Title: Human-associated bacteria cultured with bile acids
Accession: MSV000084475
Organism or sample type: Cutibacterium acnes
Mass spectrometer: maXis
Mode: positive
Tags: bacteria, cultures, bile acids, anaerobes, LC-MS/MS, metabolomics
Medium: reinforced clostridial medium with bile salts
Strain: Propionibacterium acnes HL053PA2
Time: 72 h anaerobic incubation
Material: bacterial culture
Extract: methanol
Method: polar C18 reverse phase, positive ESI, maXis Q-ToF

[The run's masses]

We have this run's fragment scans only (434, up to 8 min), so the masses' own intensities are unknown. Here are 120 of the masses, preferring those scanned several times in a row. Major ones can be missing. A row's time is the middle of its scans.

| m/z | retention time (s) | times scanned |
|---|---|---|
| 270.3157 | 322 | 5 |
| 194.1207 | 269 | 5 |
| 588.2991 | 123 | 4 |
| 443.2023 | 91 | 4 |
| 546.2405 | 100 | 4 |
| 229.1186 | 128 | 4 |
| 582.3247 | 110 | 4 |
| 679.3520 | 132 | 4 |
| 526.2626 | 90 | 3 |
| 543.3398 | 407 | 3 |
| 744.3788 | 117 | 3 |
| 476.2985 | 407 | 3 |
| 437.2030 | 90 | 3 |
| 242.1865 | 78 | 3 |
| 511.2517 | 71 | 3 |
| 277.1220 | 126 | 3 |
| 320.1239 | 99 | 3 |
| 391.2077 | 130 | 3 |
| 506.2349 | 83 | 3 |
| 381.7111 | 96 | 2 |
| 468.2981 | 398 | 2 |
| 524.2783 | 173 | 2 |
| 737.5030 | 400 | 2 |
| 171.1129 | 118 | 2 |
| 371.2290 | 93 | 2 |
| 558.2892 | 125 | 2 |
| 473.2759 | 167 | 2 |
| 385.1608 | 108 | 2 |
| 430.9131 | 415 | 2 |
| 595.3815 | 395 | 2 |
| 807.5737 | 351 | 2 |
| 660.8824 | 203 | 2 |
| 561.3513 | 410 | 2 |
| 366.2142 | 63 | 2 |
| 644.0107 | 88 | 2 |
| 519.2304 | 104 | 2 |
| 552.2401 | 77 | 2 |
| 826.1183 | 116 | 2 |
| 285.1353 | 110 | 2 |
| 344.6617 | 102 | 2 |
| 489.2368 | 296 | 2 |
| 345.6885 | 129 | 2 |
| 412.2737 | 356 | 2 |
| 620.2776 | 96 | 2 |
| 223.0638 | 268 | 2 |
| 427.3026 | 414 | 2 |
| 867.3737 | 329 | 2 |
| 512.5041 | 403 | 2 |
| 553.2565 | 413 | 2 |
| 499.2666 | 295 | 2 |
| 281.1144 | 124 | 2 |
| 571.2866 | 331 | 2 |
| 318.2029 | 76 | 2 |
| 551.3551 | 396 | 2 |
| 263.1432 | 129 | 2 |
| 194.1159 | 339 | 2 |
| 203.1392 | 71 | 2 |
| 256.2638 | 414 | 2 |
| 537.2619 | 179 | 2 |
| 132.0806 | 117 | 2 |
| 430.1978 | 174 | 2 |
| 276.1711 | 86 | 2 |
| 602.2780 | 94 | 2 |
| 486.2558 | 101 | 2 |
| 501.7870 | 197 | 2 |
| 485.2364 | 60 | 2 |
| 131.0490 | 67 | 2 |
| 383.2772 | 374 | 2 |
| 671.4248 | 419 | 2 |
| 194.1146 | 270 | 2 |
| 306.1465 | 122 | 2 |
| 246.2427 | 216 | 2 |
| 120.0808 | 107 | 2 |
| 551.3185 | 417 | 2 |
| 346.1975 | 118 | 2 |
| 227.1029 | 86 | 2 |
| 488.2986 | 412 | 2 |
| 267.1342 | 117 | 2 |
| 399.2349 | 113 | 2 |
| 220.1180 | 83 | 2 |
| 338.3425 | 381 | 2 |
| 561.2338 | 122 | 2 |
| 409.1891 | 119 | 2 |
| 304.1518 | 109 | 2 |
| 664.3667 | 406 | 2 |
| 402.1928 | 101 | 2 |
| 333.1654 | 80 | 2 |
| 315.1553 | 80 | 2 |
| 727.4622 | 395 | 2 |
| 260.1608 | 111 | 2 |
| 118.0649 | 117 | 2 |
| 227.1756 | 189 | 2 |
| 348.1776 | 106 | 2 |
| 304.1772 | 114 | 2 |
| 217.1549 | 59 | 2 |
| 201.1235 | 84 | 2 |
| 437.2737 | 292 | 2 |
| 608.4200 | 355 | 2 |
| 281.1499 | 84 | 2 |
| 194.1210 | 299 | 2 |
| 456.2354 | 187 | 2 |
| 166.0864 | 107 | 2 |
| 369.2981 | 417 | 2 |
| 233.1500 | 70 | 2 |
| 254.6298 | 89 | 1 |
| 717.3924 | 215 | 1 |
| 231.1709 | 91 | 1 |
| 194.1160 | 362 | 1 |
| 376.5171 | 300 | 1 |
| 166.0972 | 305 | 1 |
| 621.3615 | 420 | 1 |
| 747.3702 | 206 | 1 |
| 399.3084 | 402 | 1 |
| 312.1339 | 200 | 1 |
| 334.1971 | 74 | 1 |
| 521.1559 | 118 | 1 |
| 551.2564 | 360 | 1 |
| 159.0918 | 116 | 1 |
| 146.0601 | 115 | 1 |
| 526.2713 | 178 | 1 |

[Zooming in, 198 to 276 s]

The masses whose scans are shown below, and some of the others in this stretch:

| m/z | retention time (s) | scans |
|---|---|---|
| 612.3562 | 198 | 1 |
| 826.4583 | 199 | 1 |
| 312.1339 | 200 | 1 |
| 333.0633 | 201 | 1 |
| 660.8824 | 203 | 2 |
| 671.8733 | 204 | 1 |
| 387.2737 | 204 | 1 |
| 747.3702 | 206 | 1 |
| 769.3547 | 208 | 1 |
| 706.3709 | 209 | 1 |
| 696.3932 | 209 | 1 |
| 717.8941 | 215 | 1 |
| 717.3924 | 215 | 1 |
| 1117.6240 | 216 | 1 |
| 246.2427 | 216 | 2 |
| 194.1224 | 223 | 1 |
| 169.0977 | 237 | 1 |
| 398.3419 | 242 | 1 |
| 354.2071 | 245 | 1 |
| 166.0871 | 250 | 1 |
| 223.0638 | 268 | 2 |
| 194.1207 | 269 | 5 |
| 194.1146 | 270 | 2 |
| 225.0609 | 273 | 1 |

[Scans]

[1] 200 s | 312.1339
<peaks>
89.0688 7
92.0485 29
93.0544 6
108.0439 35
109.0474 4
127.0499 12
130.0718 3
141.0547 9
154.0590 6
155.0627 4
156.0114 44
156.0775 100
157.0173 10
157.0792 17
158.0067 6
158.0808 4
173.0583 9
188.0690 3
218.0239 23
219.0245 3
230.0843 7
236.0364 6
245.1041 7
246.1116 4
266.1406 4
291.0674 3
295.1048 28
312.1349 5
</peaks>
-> C17H18N3O3+; most likely C17H17N3O3 as [M+H]+. No structure assigned. A better scan would help confirm this. Confidence 0.76.
Peak assignments: 312.1349 precursor; 156.0775 C6H10N3O2+ loss of C11H8O; 141.0547 C7H9O3+ loss of C10H9N3; 127.0499 C5H7N2O2+ loss of C12H11NO; 108.0439 C6H6NO+; 92.0485 C6H6N+

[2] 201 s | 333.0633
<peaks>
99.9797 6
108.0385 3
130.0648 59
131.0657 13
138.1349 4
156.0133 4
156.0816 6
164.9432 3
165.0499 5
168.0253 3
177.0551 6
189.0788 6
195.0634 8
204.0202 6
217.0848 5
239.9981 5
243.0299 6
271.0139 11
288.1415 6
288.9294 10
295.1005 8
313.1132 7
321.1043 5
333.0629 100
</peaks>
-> [M+Na]+ of C12H14N4O4S; best candidate, uncertain: Sulfadimethoxine, COc1cc(NS(=O)(=O)c2ccc(N)cc2)nc(OC)n1. This ion alone may not settle the call. Confidence 0.52.
Peak assignments: 333.0629 precursor; 271.0139 C11H8N2NaO3S+ loss of CH6N2O; 243.0299 C9H8N4NaOS+ loss of C3H6O3; 204.0202 C7H7N3NaOS+ loss of C5H7NO3; 189.0788 C11H11NO2+•; 177.0551 C10H9O3+ loss of C2H5N4NaOS; 156.0816 C11H10N+ loss of CH4N3NaO4S; 130.0648 C9H8N+; 99.9797 C3O4+•

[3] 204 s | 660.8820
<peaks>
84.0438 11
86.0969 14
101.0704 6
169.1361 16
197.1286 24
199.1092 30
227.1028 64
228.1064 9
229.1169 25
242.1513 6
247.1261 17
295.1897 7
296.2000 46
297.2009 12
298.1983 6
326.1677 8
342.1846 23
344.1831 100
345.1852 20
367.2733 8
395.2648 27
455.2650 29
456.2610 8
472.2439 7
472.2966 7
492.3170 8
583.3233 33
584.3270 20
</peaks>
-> Low-mass fragments fit 101.0704 C4H9N2O+, 86.0969 C5H12N+, 84.0438 C4H6NO+.

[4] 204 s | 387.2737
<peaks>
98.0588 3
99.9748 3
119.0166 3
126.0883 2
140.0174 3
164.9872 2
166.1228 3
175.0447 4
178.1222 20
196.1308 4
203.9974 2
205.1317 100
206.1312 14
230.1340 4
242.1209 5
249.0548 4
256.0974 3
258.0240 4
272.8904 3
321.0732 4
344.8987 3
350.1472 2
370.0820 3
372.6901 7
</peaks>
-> Composition C20H36N4NaO2+; not identified further. A better scan would help confirm this. Confidence 0.96.
Peak assignments: 206.1312 C13H18O2+•; 205.1317 C10H18N2NaO+ loss of C10H18N2O; 178.1222 C11H16NO+

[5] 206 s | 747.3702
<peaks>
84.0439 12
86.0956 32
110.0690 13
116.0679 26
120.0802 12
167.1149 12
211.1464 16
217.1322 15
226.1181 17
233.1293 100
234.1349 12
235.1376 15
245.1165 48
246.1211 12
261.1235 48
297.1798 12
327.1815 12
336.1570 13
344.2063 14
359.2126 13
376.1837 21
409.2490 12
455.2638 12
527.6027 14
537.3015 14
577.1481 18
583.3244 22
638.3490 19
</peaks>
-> C39H51N6O9+; most likely C39H50N6O9 as [M+H]+. No structure assigned. Confidence 0.87. Class: Polypeptides. A better scan would help confirm this.
Peak assignments: 638.3490 C38H46N4O5+•; 409.2490 C25H33N2O3+; 376.1837 C14H26N5O7+; 297.1798 C15H25N2O4+; 261.1235 C14H17N2O3+; 245.1165 C15H17O3+; 233.1293 C13H17N2O2+; 226.1181 C10H16N3O3+; 167.1149 C4H15N4O3+; 120.0802 C8H10N+; 86.0956 C5H12N+; 84.0439 C4H6NO+

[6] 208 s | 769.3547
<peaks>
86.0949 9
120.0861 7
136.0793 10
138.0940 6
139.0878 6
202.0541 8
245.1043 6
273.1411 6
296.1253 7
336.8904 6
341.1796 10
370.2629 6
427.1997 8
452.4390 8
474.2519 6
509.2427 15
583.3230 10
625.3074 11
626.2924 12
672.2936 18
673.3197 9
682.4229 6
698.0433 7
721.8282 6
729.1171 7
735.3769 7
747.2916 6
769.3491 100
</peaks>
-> Comes out with scan 5, and together they fit one molecule, C39H50N6O9, as [M+H]+ there and [M+Na]+ here. The ion is then C39H50N6NaO9+.
Peak assignments: 769.3491 precursor; 672.2936 C37H42N3O9+ loss of C2H8N3Na

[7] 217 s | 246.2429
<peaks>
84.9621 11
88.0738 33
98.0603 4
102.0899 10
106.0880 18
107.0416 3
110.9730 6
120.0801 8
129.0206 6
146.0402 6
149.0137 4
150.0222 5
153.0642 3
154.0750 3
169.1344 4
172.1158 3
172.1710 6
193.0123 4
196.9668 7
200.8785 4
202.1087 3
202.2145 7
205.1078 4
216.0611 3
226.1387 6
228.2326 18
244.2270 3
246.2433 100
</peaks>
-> Composition C14H32NO2+; not identified further.

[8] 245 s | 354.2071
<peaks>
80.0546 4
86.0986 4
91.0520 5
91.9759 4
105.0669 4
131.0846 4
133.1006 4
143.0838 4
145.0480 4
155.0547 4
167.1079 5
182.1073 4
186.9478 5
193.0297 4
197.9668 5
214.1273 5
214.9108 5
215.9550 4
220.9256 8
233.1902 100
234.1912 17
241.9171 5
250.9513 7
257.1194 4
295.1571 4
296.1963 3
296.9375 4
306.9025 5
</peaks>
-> Ion formula probably C22H28NO3+. Confidence 0.55.
Peak assignments: 233.1902 C16H25O+ loss of C6H3NO2; 133.1006 C10H13+

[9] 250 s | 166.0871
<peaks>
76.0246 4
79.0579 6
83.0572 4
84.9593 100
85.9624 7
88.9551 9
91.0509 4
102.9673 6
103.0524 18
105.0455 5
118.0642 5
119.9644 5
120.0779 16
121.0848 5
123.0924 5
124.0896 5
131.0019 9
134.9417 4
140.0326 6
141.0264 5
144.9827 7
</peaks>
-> Ion formula probably C9H12NO2+. A better scan would help confirm this. Some main peaks are unassigned, so the spectrum may be mixed.

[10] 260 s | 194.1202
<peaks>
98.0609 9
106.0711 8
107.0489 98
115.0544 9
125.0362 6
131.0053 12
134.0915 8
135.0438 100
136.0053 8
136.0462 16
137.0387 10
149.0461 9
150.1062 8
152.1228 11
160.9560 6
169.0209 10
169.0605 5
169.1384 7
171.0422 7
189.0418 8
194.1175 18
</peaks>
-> Low-mass fragments fit 98.0609 C5H8NO+.

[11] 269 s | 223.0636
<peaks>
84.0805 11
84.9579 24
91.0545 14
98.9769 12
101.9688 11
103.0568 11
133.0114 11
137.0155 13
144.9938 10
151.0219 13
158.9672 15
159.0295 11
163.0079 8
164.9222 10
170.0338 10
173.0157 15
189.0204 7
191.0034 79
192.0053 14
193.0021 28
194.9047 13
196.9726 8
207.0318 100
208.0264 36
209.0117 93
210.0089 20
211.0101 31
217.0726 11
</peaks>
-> Low-mass fragments fit 91.0545 C7H7+, 84.0805 C5H10N+.

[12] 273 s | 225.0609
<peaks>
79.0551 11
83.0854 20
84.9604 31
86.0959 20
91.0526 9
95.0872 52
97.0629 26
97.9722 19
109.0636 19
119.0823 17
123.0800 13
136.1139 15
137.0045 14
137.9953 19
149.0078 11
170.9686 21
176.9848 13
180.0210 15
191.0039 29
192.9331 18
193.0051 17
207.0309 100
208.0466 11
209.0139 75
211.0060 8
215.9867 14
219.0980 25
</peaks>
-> Low-mass fragments fit 79.0551 C6H7+.

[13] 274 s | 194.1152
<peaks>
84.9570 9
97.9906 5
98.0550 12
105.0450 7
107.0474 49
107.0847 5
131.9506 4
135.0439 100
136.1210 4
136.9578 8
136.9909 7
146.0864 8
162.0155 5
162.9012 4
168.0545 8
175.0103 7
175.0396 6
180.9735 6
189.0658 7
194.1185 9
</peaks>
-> Low-mass fragments fit 107.0847 C8H11+.

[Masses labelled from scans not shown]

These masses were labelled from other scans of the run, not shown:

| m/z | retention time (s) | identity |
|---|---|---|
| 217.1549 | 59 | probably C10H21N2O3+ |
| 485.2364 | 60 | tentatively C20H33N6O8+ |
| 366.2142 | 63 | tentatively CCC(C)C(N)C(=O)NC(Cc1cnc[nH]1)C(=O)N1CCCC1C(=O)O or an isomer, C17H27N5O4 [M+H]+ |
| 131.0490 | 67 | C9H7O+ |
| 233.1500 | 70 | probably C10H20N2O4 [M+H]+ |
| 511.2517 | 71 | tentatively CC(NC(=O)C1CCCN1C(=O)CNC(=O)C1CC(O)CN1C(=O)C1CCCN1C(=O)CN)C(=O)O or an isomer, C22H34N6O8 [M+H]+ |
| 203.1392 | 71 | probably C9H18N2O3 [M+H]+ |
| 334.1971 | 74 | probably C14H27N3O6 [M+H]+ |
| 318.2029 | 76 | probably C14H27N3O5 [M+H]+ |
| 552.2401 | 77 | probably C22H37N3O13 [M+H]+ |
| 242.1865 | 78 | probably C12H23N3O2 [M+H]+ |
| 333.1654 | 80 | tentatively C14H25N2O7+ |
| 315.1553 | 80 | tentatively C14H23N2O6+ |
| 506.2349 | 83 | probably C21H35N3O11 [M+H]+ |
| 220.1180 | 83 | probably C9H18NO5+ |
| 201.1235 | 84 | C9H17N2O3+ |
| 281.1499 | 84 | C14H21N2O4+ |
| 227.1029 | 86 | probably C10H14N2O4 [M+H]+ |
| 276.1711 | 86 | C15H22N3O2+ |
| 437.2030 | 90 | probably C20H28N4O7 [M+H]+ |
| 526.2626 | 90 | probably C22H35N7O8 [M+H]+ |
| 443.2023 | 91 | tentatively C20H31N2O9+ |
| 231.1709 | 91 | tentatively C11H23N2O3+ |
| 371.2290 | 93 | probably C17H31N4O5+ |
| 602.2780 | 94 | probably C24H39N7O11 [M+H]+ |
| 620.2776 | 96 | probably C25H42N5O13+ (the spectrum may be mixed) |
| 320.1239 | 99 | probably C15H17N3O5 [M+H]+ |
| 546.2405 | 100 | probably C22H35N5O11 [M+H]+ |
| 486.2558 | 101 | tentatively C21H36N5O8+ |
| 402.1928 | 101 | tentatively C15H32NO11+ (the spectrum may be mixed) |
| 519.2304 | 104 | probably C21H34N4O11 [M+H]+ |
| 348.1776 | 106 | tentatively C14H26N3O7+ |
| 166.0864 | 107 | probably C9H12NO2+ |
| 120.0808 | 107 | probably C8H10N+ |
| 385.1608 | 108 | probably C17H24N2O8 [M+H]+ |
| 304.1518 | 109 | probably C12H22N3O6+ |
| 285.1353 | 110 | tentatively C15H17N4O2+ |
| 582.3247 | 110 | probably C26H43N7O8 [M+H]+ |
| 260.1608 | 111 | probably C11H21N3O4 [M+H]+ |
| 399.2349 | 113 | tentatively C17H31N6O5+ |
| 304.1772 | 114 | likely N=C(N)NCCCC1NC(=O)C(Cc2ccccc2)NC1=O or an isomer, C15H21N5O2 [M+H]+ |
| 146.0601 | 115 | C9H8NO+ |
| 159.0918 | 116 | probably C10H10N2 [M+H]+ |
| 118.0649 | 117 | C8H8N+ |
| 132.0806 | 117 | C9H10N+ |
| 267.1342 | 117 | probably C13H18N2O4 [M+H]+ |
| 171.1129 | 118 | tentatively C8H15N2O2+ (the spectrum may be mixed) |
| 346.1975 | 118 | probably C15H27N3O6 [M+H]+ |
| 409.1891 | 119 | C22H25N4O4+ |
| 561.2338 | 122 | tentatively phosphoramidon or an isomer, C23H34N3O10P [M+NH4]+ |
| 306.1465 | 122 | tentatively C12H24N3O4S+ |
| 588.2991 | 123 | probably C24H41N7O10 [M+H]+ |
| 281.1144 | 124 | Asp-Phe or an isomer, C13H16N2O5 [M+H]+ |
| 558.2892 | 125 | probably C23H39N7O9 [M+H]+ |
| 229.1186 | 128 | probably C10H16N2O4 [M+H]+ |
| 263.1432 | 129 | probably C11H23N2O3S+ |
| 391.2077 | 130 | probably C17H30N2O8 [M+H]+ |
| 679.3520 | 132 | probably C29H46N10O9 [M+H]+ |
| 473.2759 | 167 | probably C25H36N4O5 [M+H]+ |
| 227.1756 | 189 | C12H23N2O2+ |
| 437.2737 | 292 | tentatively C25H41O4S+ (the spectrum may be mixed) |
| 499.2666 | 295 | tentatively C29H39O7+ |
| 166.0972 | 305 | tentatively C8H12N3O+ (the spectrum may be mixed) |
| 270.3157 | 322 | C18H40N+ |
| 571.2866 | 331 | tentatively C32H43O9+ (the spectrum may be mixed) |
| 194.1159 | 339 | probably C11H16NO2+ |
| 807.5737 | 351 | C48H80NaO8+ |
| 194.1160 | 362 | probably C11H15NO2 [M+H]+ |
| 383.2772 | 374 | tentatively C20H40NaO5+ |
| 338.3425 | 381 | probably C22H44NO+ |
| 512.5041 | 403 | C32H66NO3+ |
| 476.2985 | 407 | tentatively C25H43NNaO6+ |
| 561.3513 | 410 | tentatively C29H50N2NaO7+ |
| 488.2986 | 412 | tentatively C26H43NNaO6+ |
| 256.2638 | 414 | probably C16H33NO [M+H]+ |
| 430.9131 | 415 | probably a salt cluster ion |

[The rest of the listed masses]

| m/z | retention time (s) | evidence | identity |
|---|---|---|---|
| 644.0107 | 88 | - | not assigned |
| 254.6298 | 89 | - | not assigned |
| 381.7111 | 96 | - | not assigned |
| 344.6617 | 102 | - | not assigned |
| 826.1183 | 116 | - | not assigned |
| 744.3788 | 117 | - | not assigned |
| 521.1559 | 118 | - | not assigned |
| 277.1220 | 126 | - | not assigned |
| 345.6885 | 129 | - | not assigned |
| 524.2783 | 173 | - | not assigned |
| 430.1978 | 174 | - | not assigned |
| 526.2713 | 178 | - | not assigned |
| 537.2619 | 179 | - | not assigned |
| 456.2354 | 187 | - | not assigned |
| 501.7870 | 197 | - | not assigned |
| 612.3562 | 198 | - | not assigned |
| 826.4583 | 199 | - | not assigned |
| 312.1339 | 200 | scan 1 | probably C17H17N3O3 [M+H]+ |
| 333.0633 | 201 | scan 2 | tentatively Sulfadimethoxine, C12H14N4O4S [M+Na]+, often an added standard |
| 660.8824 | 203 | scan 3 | not assigned |
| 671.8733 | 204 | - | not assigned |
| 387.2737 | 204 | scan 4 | probably C20H36N4NaO2+ |
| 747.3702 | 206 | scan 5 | probably C39H50N6O9 [M+H]+ |
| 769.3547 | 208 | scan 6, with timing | probably [M+Na]+ of the molecule that gives 747.3702 (C39H50N6O9) |
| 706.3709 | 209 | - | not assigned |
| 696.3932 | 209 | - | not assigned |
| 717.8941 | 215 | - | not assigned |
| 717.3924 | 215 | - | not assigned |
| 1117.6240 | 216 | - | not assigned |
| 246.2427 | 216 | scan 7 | probably C14H32NO2+ |
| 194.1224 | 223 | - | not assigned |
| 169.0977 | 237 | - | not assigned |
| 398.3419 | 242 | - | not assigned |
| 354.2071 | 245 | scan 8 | tentatively C22H28NO3+ |
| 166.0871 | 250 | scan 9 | tentatively C9H12NO2+ (the spectrum may be mixed) |
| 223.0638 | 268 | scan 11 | not assigned |
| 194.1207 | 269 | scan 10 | not assigned |
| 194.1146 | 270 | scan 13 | not assigned |
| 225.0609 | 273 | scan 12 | not assigned |
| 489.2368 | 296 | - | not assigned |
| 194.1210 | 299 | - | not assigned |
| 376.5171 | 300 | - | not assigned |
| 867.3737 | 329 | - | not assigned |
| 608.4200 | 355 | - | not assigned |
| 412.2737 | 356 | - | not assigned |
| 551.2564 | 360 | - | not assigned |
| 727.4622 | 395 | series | likely a PEG-type polymer or detergent, in a series with steps of C2H4O |
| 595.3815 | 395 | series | likely a PEG-type polymer or detergent, in a series with steps of C2H4O |
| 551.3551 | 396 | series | likely a PEG-type polymer or detergent, in a series with steps of C2H4O |
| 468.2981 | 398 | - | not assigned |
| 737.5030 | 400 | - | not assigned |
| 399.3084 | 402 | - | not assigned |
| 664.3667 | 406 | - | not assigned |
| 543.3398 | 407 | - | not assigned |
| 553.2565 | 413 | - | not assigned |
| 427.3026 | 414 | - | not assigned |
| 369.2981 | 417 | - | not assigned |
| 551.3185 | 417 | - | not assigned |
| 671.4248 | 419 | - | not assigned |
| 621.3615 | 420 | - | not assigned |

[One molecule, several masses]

- At 206 s, 2 masses probably come from one molecule, C39H50N6O9: 747.3702 [M+H]+ and 769.3547 [M+Na]+.